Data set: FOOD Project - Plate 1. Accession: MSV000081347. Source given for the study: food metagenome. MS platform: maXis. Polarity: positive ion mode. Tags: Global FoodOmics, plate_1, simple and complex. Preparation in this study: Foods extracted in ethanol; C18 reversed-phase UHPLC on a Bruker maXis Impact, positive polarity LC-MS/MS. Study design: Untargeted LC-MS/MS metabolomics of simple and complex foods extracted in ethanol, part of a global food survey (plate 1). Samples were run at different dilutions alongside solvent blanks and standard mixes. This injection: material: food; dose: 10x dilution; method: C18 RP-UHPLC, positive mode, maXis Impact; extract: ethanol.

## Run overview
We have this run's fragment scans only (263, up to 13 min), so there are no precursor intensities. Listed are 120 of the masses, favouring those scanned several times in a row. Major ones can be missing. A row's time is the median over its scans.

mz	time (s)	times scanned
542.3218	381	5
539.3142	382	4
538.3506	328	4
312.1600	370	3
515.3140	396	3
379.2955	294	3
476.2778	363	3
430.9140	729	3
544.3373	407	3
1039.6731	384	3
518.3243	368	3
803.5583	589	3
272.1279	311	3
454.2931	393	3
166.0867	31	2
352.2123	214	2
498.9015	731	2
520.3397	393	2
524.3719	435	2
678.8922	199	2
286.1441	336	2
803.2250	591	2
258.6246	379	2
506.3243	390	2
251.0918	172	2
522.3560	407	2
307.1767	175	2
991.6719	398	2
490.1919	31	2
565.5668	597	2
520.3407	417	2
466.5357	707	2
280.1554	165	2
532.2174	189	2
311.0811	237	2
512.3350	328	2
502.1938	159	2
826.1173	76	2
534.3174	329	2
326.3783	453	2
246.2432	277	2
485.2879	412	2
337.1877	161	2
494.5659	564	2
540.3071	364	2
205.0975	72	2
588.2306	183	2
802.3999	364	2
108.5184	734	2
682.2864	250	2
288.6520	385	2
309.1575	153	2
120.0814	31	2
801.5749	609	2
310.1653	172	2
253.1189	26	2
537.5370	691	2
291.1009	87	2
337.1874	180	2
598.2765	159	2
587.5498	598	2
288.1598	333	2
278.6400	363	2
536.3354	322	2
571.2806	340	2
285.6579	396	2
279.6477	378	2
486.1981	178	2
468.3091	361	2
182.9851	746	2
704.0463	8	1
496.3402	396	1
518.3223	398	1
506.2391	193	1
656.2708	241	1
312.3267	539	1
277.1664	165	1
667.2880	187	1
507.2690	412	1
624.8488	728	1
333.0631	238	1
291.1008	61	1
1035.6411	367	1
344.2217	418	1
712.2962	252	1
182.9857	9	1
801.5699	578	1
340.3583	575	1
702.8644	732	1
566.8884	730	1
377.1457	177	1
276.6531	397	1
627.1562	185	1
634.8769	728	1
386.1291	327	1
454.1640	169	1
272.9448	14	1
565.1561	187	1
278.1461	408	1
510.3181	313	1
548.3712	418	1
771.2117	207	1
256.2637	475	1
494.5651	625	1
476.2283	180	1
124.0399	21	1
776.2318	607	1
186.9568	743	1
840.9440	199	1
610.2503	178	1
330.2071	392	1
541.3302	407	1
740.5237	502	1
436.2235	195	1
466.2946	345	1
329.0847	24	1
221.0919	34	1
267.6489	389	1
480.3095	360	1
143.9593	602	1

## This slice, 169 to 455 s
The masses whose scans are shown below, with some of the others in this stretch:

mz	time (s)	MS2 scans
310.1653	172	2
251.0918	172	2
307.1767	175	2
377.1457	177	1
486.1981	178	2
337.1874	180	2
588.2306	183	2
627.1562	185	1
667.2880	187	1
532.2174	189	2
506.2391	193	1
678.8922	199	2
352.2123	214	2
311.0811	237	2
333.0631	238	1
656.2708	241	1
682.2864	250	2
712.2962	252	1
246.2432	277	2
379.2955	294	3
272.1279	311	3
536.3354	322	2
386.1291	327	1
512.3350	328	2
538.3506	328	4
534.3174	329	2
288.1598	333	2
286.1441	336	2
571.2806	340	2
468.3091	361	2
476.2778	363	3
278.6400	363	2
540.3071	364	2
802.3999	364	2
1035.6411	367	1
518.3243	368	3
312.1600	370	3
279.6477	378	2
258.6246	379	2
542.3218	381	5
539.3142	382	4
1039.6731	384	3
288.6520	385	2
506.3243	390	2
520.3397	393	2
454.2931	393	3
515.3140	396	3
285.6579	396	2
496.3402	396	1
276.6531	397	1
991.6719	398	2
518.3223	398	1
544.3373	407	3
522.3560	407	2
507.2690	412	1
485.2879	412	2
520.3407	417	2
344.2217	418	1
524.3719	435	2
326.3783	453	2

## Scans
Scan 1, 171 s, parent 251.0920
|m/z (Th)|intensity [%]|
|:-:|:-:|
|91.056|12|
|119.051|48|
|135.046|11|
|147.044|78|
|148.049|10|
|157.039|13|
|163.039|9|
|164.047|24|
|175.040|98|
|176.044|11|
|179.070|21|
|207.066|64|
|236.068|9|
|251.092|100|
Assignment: Composition C13H15O5+; not identified further. Class: Cinnamic acids and derivatives.
Peak formulas, by exact mass: m/z 91.056 C7H7+ loss of C6H8O5; m/z 119.051 C8H7O+ loss of C5H8O4; m/z 147.044 C9H7O2+ loss of C4H8O3; m/z 163.039 C9H7O3+ loss of C4H8O2; m/z 164.047 C9H8O3+•; m/z 175.040 C10H7O3+ loss of C3H8O2; m/z 179.070 C10H11O3+ loss of C3H4O2; m/z 207.066 C11H11O4+ loss of C2H4O; m/z 251.092 precursor

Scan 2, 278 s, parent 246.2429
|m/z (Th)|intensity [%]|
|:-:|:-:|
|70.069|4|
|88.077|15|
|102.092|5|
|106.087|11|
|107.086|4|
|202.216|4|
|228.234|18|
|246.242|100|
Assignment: Composition C14H32NO2+; not identified further.
Peak formulas, by exact mass: m/z 107.086 C8H11+; m/z 228.234 C14H30NO+ loss of H2O; m/z 246.242 precursor

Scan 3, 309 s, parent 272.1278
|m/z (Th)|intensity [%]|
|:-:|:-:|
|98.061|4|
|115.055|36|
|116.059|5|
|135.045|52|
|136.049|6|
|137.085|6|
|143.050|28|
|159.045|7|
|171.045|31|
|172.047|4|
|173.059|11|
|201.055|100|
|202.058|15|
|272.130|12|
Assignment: Putatively Piperyline (C16H17NO3, [M+H]+): O=C(C=CC=Cc1ccc2c(c1)OCO2)N1CCCC1. Class: Organoheterocyclic compounds > Benzodioxoles.
Peak formulas, by exact mass: m/z 98.061 C5H8NO+ (*C(=O)N1CCCC1); m/z 115.055 C9H7+ loss of C7H11NO3; m/z 135.045 C8H7O2+ loss of C8H11NO; m/z 143.050 C10H7O+ loss of C6H11NO2; m/z 159.045 C10H7O2+ loss of C6H11NO; m/z 171.045 C11H7O2+ loss of C5H11NO; m/z 201.055 C12H9O3+ (*C(=O)C=CC=Cc1ccc2c(c1)OCO2); m/z 272.130 precursor

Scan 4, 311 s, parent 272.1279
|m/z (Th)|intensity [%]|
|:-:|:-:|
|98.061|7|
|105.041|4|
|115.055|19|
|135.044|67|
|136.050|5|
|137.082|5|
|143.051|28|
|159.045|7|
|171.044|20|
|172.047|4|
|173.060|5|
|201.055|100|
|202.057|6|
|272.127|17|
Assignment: Neutral formula C16H17NO3 ([M+H]+); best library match Piperyline, SMILES O=C(C=CC=Cc1ccc2c(c1)OCO2)N1CCCC1. Class: Organoheterocyclic compounds / Benzodioxoles.
Peak formulas, by exact mass: m/z 115.055 C9H7+ loss of C7H11NO3; m/z 135.044 C8H7O2+ loss of C8H11NO; m/z 159.045 C10H7O2+ loss of C6H11NO; m/z 171.044 C11H7O2+ loss of C5H11NO; m/z 173.060 C11H9O2+ (*C=CC=Cc1ccc2c(c1)OCO2); m/z 201.055 C12H9O3+ (*C(=O)C=CC=Cc1ccc2c(c1)OCO2); m/z 272.127 precursor

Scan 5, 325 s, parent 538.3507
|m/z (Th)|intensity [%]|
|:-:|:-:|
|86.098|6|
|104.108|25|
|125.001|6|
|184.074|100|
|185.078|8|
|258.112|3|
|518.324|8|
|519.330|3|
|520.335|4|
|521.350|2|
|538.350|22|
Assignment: Ion C26H53NO8P+, likely [M+H]+ of C26H52NO8P; structure open. Class: Glycerophospholipids.
Peak formulas, by exact mass: m/z 104.108 C5H14NO+; m/z 125.001 C2H6O4P+; m/z 184.074 C5H15NO4P+; m/z 538.350 precursor

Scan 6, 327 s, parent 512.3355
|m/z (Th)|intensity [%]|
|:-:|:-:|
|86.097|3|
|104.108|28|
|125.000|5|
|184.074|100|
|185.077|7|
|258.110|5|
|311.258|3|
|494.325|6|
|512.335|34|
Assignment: A weak lead: LPC 16:0;O, C24H50NO8P, [M+H]+.
Peak formulas, by exact mass: m/z 104.108 C5H14NO+; m/z 125.000 C2H6O4P+; m/z 184.074 C5H15NO4P+; m/z 494.325 C24H49NO7P+ loss of H2O; m/z 512.335 precursor

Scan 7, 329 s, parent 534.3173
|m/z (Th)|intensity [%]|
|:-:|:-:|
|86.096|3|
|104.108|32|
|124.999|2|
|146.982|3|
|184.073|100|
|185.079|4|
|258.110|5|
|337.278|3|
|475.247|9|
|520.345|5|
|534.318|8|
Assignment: Appears at about the same time as scan 6, and the two masses fit one molecule, C24H50NO8P, as [M+H]+ there and [M+Na]+ here. That would make the ion C24H50NNaO8P+.
Peak formulas, by exact mass: m/z 104.108 C5H14NO+; m/z 534.318 precursor

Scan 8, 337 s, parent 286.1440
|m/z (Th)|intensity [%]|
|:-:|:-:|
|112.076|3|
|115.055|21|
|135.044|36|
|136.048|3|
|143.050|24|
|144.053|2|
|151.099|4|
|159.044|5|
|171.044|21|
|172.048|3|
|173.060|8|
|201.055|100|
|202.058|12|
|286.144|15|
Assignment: [M+H]+ of Piperine (C17H19NO3); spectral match. C1CCCN(C(=O)C=CC=Cc2ccc3c(c2)OCO3)C1. Compound class: Alkaloids and derivatives.
Peak formulas, by exact mass: m/z 112.076 C6H10NO+ (*C(=O)N1CCCCC1); m/z 115.055 C9H7+ loss of C8H13NO3; m/z 135.044 C8H7O2+ loss of C9H13NO; m/z 143.050 C10H7O+ loss of C7H13NO2; m/z 159.044 C10H7O2+ loss of C7H13NO; m/z 171.044 C11H7O2+ loss of C6H13NO; m/z 173.060 C11H9O2+ (*C=CC=Cc1ccc2c(c1)OCO2); m/z 201.055 C12H9O3+ (*C(=O)C=CC=Cc1ccc2c(c1)OCO2); m/z 286.144 precursor

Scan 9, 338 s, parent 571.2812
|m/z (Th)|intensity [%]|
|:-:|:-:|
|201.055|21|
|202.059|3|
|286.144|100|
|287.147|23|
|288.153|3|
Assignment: Elutes with scan 8, and together they fit one molecule, C17H19NO3, as [M+H]+ there and [2M+H]+ here. So this ion is probably C34H39N2O6+.
Peak formulas, by exact mass: m/z 201.055 C12H9O3+; m/z 286.144 C17H20NO3+

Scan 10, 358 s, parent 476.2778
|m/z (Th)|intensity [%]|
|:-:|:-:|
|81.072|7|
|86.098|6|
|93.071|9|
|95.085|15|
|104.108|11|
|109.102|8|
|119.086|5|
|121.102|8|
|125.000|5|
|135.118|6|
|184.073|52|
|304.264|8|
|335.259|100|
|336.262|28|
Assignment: Composition C23H43NO7P+; not identified further. Class: Glycerophospholipids.
Peak formulas, by exact mass: m/z 86.098 C5H12N+; m/z 93.071 C7H9+; m/z 95.085 C7H11+; m/z 104.108 C5H14NO+; m/z 109.102 C8H13+; m/z 119.086 C9H11+; m/z 121.102 C9H13+; m/z 125.000 C2H6O4P+; m/z 135.118 C10H15+; m/z 184.073 C5H15NO4P+; m/z 304.264 C20H34NO+ loss of C3H9O6P; m/z 335.259 C21H35O3+ loss of C2H8NO4P

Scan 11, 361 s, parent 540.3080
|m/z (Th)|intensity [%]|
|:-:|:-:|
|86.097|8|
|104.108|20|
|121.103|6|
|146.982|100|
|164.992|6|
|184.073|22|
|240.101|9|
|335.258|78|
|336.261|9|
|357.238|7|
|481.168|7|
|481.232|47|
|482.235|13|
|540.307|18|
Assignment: Ion C26H48NNaO7P+, likely [M+Na]+ of C26H48NO7P; structure open. Class: Glycerophospholipids.
Peak formulas, by exact mass: m/z 86.097 C5H12N+; m/z 146.982 C2H5NaO4P+; m/z 164.992 C2H7NaO5P+; m/z 540.307 precursor

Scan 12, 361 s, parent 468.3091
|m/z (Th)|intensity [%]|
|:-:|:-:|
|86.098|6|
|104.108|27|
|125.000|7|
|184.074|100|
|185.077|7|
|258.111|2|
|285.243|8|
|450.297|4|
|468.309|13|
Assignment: Fragments are those of a lysophosphatidylcholine. Mass fits LPC 14:0, C22H46NO7P, as [M+H]+.
Peak formulas, by exact mass: m/z 104.108 C5H14NO+; m/z 125.000 C2H6O4P+; m/z 184.074 C5H15NO4P+; m/z 285.243 C17H33O3+ loss of C5H14NO4P; m/z 468.309 precursor

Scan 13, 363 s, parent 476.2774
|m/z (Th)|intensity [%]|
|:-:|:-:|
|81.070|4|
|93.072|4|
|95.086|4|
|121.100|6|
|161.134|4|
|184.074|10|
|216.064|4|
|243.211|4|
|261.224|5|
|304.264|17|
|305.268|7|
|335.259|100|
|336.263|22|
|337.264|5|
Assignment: Composition C23H43NO7P+; not identified further. Class: Glycerophospholipids.
Peak formulas, by exact mass: m/z 184.074 C5H15NO4P+; m/z 304.264 C20H34NO+ loss of C3H9O6P; m/z 335.259 C21H35O3+ loss of C2H8NO4P

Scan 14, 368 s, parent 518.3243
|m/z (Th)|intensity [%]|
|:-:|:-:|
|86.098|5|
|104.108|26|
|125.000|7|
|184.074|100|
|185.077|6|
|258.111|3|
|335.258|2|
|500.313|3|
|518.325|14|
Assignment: Elutes with scan 11, and together they fit one molecule, C26H48NO7P, as [M+Na]+ there and [M+H]+ here. Lipid: LPC 18:3 (C26H48NO7P, [M+H]+). The chain is known only by its carbons and double bonds.
Peak formulas, by exact mass: m/z 86.098 C5H12N+; m/z 104.108 C5H14NO+; m/z 125.000 C2H6O4P+; m/z 184.074 C5H15NO4P+; m/z 518.325 precursor

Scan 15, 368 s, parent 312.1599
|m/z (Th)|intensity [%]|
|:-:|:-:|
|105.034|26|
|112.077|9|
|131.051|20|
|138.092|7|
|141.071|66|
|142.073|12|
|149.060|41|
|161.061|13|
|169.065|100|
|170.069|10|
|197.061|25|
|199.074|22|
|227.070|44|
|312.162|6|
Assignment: Composition C19H22NO3+; not identified further. Class: Benzodioxoles.
Peak formulas, by exact mass: m/z 105.034 C7H5O+; m/z 131.051 C9H7O+ loss of C10H15NO2; m/z 138.092 C8H12NO+ loss of C11H10O2; m/z 141.071 C11H9+ loss of C8H13NO3; m/z 149.060 C9H9O2+ loss of C10H13NO; m/z 161.061 C10H9O2+ loss of C9H13NO; m/z 169.065 C12H9O+ loss of C7H13NO2; m/z 197.061 C13H9O2+ loss of C6H13NO; m/z 312.162 precursor

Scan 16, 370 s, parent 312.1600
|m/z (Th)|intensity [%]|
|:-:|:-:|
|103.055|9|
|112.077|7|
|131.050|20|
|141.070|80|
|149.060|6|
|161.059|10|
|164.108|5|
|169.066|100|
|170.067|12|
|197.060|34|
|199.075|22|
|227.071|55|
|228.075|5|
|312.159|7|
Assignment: Composition C19H22NO3+; not identified further. Class: Benzodioxoles.
Peak formulas, by exact mass: m/z 103.055 C8H7+; m/z 112.077 C6H10NO+; m/z 131.050 C9H7O+ loss of C10H15NO2; m/z 141.070 C11H9+ loss of C8H13NO3; m/z 149.060 C9H9O2+ loss of C10H13NO; m/z 164.108 C10H14NO+ loss of C9H8O2; m/z 169.066 C12H9O+ loss of C7H13NO2; m/z 197.060 C13H9O2+ loss of C6H13NO; m/z 199.075 C13H11O2+ loss of C6H11NO; m/z 227.071 C14H11O3+ loss of C5H11N; m/z 312.159 precursor

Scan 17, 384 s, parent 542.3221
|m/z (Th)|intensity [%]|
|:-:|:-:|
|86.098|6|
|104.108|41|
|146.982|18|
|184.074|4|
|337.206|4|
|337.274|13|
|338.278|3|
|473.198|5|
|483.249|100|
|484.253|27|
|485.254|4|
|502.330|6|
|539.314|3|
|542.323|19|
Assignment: Ion C26H50NNaO7P+, likely [M+Na]+ of C26H50NO7P; structure open. Class: Glycerophospholipids.
Peak formulas, by exact mass: m/z 104.108 C5H14NO+; m/z 146.982 C2H5NaO4P+; m/z 483.249 C23H41NaO7P+ loss of C3H9N

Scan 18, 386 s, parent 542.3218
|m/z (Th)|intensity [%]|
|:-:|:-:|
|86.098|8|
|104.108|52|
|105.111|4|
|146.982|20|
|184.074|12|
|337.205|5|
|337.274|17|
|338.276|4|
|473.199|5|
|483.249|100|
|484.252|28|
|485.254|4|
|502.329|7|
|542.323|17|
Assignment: Ion C26H50NNaO7P+, likely [M+Na]+ of C26H50NO7P; structure open. Class: Glycerophospholipids.
Peak formulas, by exact mass: m/z 104.108 C5H14NO+; m/z 146.982 C2H5NaO4P+; m/z 483.249 C23H41NaO7P+ loss of C3H9N

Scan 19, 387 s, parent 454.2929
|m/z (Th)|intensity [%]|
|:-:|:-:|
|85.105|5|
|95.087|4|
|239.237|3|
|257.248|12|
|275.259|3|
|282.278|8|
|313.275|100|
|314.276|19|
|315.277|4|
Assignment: Fragments are those of a lysophosphatidylethanolamine. Mass fits LPE 16:0, C21H44NO7P, as [M+H]+.
Peak formulas, by exact mass: m/z 257.248 C16H33O2+ loss of C5H12NO5P; m/z 313.275 C19H37O3+ loss of C2H8NO4P

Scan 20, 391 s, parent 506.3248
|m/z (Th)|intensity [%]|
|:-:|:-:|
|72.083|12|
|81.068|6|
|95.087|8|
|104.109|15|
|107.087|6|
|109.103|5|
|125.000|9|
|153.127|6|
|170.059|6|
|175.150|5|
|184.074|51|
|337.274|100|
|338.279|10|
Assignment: Ion C25H49NO7P+, likely [M+H]+ of C25H48NO7P; structure open. Class: Glycerophospholipids.
Chance of each structure for C25H48NO7P [M+H]+: CCCCCC=CCC=CCCCCCCCC(=O)OCC(O)COP(=O)(O)OCCN(C)C (in silico), p=0.19; CCCCCC=CCC=CCCCCCCCC(=O)OC(CO)COP(=O)(O)OCCN(C)C, p=0.07; other, p=0.74
Peak formulas, by exact mass: m/z 107.087 C8H11+; m/z 125.000 C2H6O4P+; m/z 170.059 C4H13NO4P+; m/z 175.150 C13H19+; m/z 184.074 C5H15NO4P+; m/z 337.274 C21H37O3+ loss of C4H12NO4P

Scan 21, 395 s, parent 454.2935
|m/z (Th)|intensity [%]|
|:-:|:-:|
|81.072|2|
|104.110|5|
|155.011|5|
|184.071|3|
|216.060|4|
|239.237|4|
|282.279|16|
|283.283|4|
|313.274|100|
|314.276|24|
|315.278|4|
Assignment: Fragments are those of a lysophosphatidylethanolamine. Mass fits LPE 16:0, C21H44NO7P, as [M+H]+. Branching and the place of the chain on the backbone are not determined.
Peak formulas, by exact mass: m/z 155.011 C3H8O5P+; m/z 239.237 C16H31O+; m/z 313.274 C19H37O3+ loss of C2H8NO4P

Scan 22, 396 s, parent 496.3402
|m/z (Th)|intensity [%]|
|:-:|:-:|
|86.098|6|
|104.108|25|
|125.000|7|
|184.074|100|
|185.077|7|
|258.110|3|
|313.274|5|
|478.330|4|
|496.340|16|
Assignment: Fragments are those of a lysophosphatidylcholine. Mass fits LPC 16:0, C24H50NO7P, as [M+H]+.
Peak formulas, by exact mass: m/z 86.098 C5H12N+; m/z 104.108 C5H14NO+; m/z 125.000 C2H6O4P+; m/z 184.074 C5H15NO4P+; m/z 313.274 C19H37O3+ loss of C5H14NO4P; m/z 496.340 precursor

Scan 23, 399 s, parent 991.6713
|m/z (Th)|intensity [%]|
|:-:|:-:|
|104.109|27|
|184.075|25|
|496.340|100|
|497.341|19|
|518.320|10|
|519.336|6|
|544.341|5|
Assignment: Appears at about the same time as scan 22, and together they fit one molecule, C24H50NO7P, as [M+H]+ there and [2M+H]+ here. The ion is then C48H101N2O14P2+.
Peak formulas, by exact mass: m/z 184.075 C5H15NO4P+

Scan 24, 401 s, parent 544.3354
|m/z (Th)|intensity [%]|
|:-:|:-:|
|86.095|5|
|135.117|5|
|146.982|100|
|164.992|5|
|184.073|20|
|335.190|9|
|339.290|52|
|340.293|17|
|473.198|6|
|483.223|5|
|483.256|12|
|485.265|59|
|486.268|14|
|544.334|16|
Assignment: Ion C26H52NNaO7P+, likely [M+Na]+ of C26H52NO7P; structure open. Class: Glycerophospholipids.
Peak formulas, by exact mass: m/z 135.117 C10H15+; m/z 146.982 C2H5NaO4P+; m/z 164.992 C2H7NaO5P+; m/z 339.290 C21H39O3+; m/z 485.265 C23H43NaO7P+ loss of C3H9N; m/z 544.334 precursor

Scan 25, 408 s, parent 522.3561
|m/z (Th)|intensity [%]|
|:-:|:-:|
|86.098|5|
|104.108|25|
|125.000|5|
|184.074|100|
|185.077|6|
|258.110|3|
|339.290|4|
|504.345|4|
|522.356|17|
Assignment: Appears at about the same time as scan 24, and together they fit one molecule, C26H52NO7P, as [M+Na]+ there and [M+H]+ here. [M+H]+ of LPC 18:1, C26H52NO7P (rule-based lipid annotation).
Peak formulas, by exact mass: m/z 86.098 C5H12N+; m/z 104.108 C5H14NO+; m/z 125.000 C2H6O4P+; m/z 184.074 C5H15NO4P+; m/z 522.356 precursor

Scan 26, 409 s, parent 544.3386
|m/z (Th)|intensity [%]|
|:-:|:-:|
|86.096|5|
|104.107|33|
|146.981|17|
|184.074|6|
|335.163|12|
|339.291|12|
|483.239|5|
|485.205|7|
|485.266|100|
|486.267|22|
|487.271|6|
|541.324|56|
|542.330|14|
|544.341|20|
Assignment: Comes out with scan 25, and together they fit one molecule, C26H52NO7P, as [M+H]+ there and [M+Na]+ here. That would make the ion C26H52NNaO7P+.
Peak formulas, by exact mass: m/z 86.096 C5H12N+; m/z 104.107 C5H14NO+; m/z 335.163 C15H28O6P+; m/z 339.291 C21H39O3+; m/z 485.266 C23H43NaO7P+ loss of C3H9N; m/z 544.341 precursor

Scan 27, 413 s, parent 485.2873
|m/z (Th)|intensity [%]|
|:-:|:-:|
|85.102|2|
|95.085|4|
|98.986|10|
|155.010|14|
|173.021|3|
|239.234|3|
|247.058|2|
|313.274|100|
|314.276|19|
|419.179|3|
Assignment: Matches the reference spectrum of LPG 16:0: C22H45O9P, ion [M+H]+. Branching and the place of the chain on the backbone are not determined. Class: lysophosphatidylglycerol.
Peak formulas, by exact mass: m/z 155.010 C3H8O5P+; m/z 173.021 C3H10O6P+; m/z 247.058 C6H16O8P+; m/z 313.274 C19H37O3+ loss of C3H9O6P

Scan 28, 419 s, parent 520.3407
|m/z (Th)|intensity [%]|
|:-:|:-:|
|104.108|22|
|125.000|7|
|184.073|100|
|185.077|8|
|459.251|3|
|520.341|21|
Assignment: Lipid: LPC 18:2 (C26H50NO7P, [M+H]+). Double-bond position and branching are not determined.
Peak formulas, by exact mass: m/z 104.108 C5H14NO+; m/z 125.000 C2H6O4P+; m/z 184.073 C5H15NO4P+; m/z 520.341 precursor

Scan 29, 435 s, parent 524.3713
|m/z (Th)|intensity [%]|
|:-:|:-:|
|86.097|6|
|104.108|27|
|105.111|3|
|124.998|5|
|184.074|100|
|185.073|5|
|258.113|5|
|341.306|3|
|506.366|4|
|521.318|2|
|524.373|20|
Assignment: [M+H]+ of LPC 18:0, C26H54NO7P (rule-based lipid annotation).
Peak formulas, by exact mass: m/z 86.097 C5H12N+; m/z 104.108 C5H14NO+; m/z 184.074 C5H15NO4P+; m/z 524.373 precursor

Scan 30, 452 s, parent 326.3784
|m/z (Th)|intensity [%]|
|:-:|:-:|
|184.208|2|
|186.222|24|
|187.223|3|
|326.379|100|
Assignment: [M]+ of C22H48N: Didecyl-dimethylammonium, CCCCCCCCCC[N+](C)(C)CCCCCCCCCC, or an isomer much like it. Class: Organonitrogen compounds.
Peak formulas, by exact mass: m/z 186.222 C12H28N+ loss of C10H20; m/z 326.379 precursor

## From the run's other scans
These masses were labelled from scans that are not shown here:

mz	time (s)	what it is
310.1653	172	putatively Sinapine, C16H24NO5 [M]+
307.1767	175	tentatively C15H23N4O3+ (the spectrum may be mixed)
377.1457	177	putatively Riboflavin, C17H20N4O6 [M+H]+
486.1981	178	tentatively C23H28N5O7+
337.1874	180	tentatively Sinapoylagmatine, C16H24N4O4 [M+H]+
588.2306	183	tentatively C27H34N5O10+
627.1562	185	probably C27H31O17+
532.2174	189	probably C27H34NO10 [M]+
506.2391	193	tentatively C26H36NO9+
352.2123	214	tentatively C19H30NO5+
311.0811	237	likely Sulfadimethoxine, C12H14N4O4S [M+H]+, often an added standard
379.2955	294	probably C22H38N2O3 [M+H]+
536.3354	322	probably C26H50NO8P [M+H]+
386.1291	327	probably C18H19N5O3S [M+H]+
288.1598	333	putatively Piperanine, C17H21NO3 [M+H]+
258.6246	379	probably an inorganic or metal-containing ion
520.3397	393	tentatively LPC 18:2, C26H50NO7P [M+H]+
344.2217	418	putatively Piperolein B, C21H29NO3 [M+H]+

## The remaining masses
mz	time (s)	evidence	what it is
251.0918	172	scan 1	C13H15O5+
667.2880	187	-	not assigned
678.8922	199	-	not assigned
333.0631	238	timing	probably [M+Na]+ of the molecule that gives 311.0811 (likely Sulfadimethoxine), often an added standard
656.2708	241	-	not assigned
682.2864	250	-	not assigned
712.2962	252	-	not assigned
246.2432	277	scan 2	C14H32NO2+
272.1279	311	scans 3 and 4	putatively Piperyline, C16H17NO3 [M+H]+
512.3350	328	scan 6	tentatively LPC 16:0;O, C24H50NO8P [M+H]+
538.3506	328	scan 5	probably C26H52NO8P [M+H]+
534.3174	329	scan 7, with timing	probably [M+Na]+ of the molecule that gives 512.3350 (tentatively LPC 16:0;O)
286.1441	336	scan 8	putatively Piperine, C17H19NO3 [M+H]+
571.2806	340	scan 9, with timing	probably [2M+H]+ of the molecule that gives 286.1441 (putatively Piperine)
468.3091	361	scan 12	LPC 14:0, C22H46NO7P [M+H]+
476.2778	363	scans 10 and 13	C23H43NO7P+
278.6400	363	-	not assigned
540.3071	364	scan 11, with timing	probably [M+Na]+ of the molecule that gives 518.3243 (LPC 18:3)
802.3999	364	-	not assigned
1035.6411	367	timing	probably [2M+H]+ of the molecule that gives 518.3243 (LPC 18:3)
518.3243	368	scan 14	LPC 18:3, C26H48NO7P [M+H]+
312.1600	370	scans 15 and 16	C19H22NO3+
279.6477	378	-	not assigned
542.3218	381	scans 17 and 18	probably C26H50NO7P [M+Na]+
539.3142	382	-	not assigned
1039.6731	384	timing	probably [2M+H]+ of the molecule that gives 542.3218 (C26H50NO7P)
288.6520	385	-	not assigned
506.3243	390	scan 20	probably C25H48NO7P [M+H]+
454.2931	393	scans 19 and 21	LPE 16:0, C21H44NO7P [M+H]+
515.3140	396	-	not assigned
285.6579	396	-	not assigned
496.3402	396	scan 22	LPC 16:0, C24H50NO7P [M+H]+
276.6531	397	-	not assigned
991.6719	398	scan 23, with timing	probably [2M+H]+ of the molecule that gives 496.3402 (LPC 16:0)
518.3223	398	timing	probably [M+Na]+ of the molecule that gives 496.3402 (LPC 16:0)
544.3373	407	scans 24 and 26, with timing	probably [M+Na]+ of the molecule that gives 522.3560 (LPC 18:1)
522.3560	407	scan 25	LPC 18:1, C26H52NO7P [M+H]+
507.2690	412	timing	probably [M+Na]+ of the molecule that gives 485.2879 (putatively LPG 16:0)
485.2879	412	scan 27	putatively LPG 16:0, C22H45O9P [M+H]+
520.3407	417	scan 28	LPC 18:2, C26H50NO7P [M+H]+
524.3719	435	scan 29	LPC 18:0, C26H54NO7P [M+H]+
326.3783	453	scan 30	Didecyl-dimethylammonium or an isomer, C22H48N [M]+, usually a lab contaminant

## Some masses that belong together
- At 237 s, 2 masses probably come from one molecule, likely Sulfadimethoxine (C12H14N4O4S), often an added standard: 311.0811 [M+H]+ and 333.0631 [M+Na]+.
- At 328 s, 2 masses probably come from one molecule, tentatively LPC 16:0;O (C24H50NO8P): 512.3350 [M+H]+ and 534.3174 [M+Na]+.
- At 336 s, 2 masses probably come from one molecule, putatively Piperine (C17H19NO3): 286.1441 [M+H]+ and 571.2806 [2M+H]+.
- At 368 s, 3 masses probably come from one molecule, LPC 18:3 (C26H48NO7P): 518.3243 [M+H]+, 540.3071 [M+Na]+ and 1035.6411 [2M+H]+.
- At 381 s, 2 masses probably come from one molecule, C26H50NO7P: 542.3218 [M+Na]+ and 1039.6731 [2M+H]+.
- At 396 s, 3 masses probably come from one molecule, LPC 16:0 (C24H50NO7P): 496.3402 [M+H]+, 518.3223 [M+Na]+ and 991.6719 [2M+H]+.
- At 407 s, 2 masses probably come from one molecule, LPC 18:1 (C26H52NO7P): 522.3560 [M+H]+ and 544.3373 [M+Na]+.
- At 412 s, 2 masses probably come from one molecule, putatively LPG 16:0 (C22H45O9P): 485.2879 [M+H]+ and 507.2690 [M+Na]+.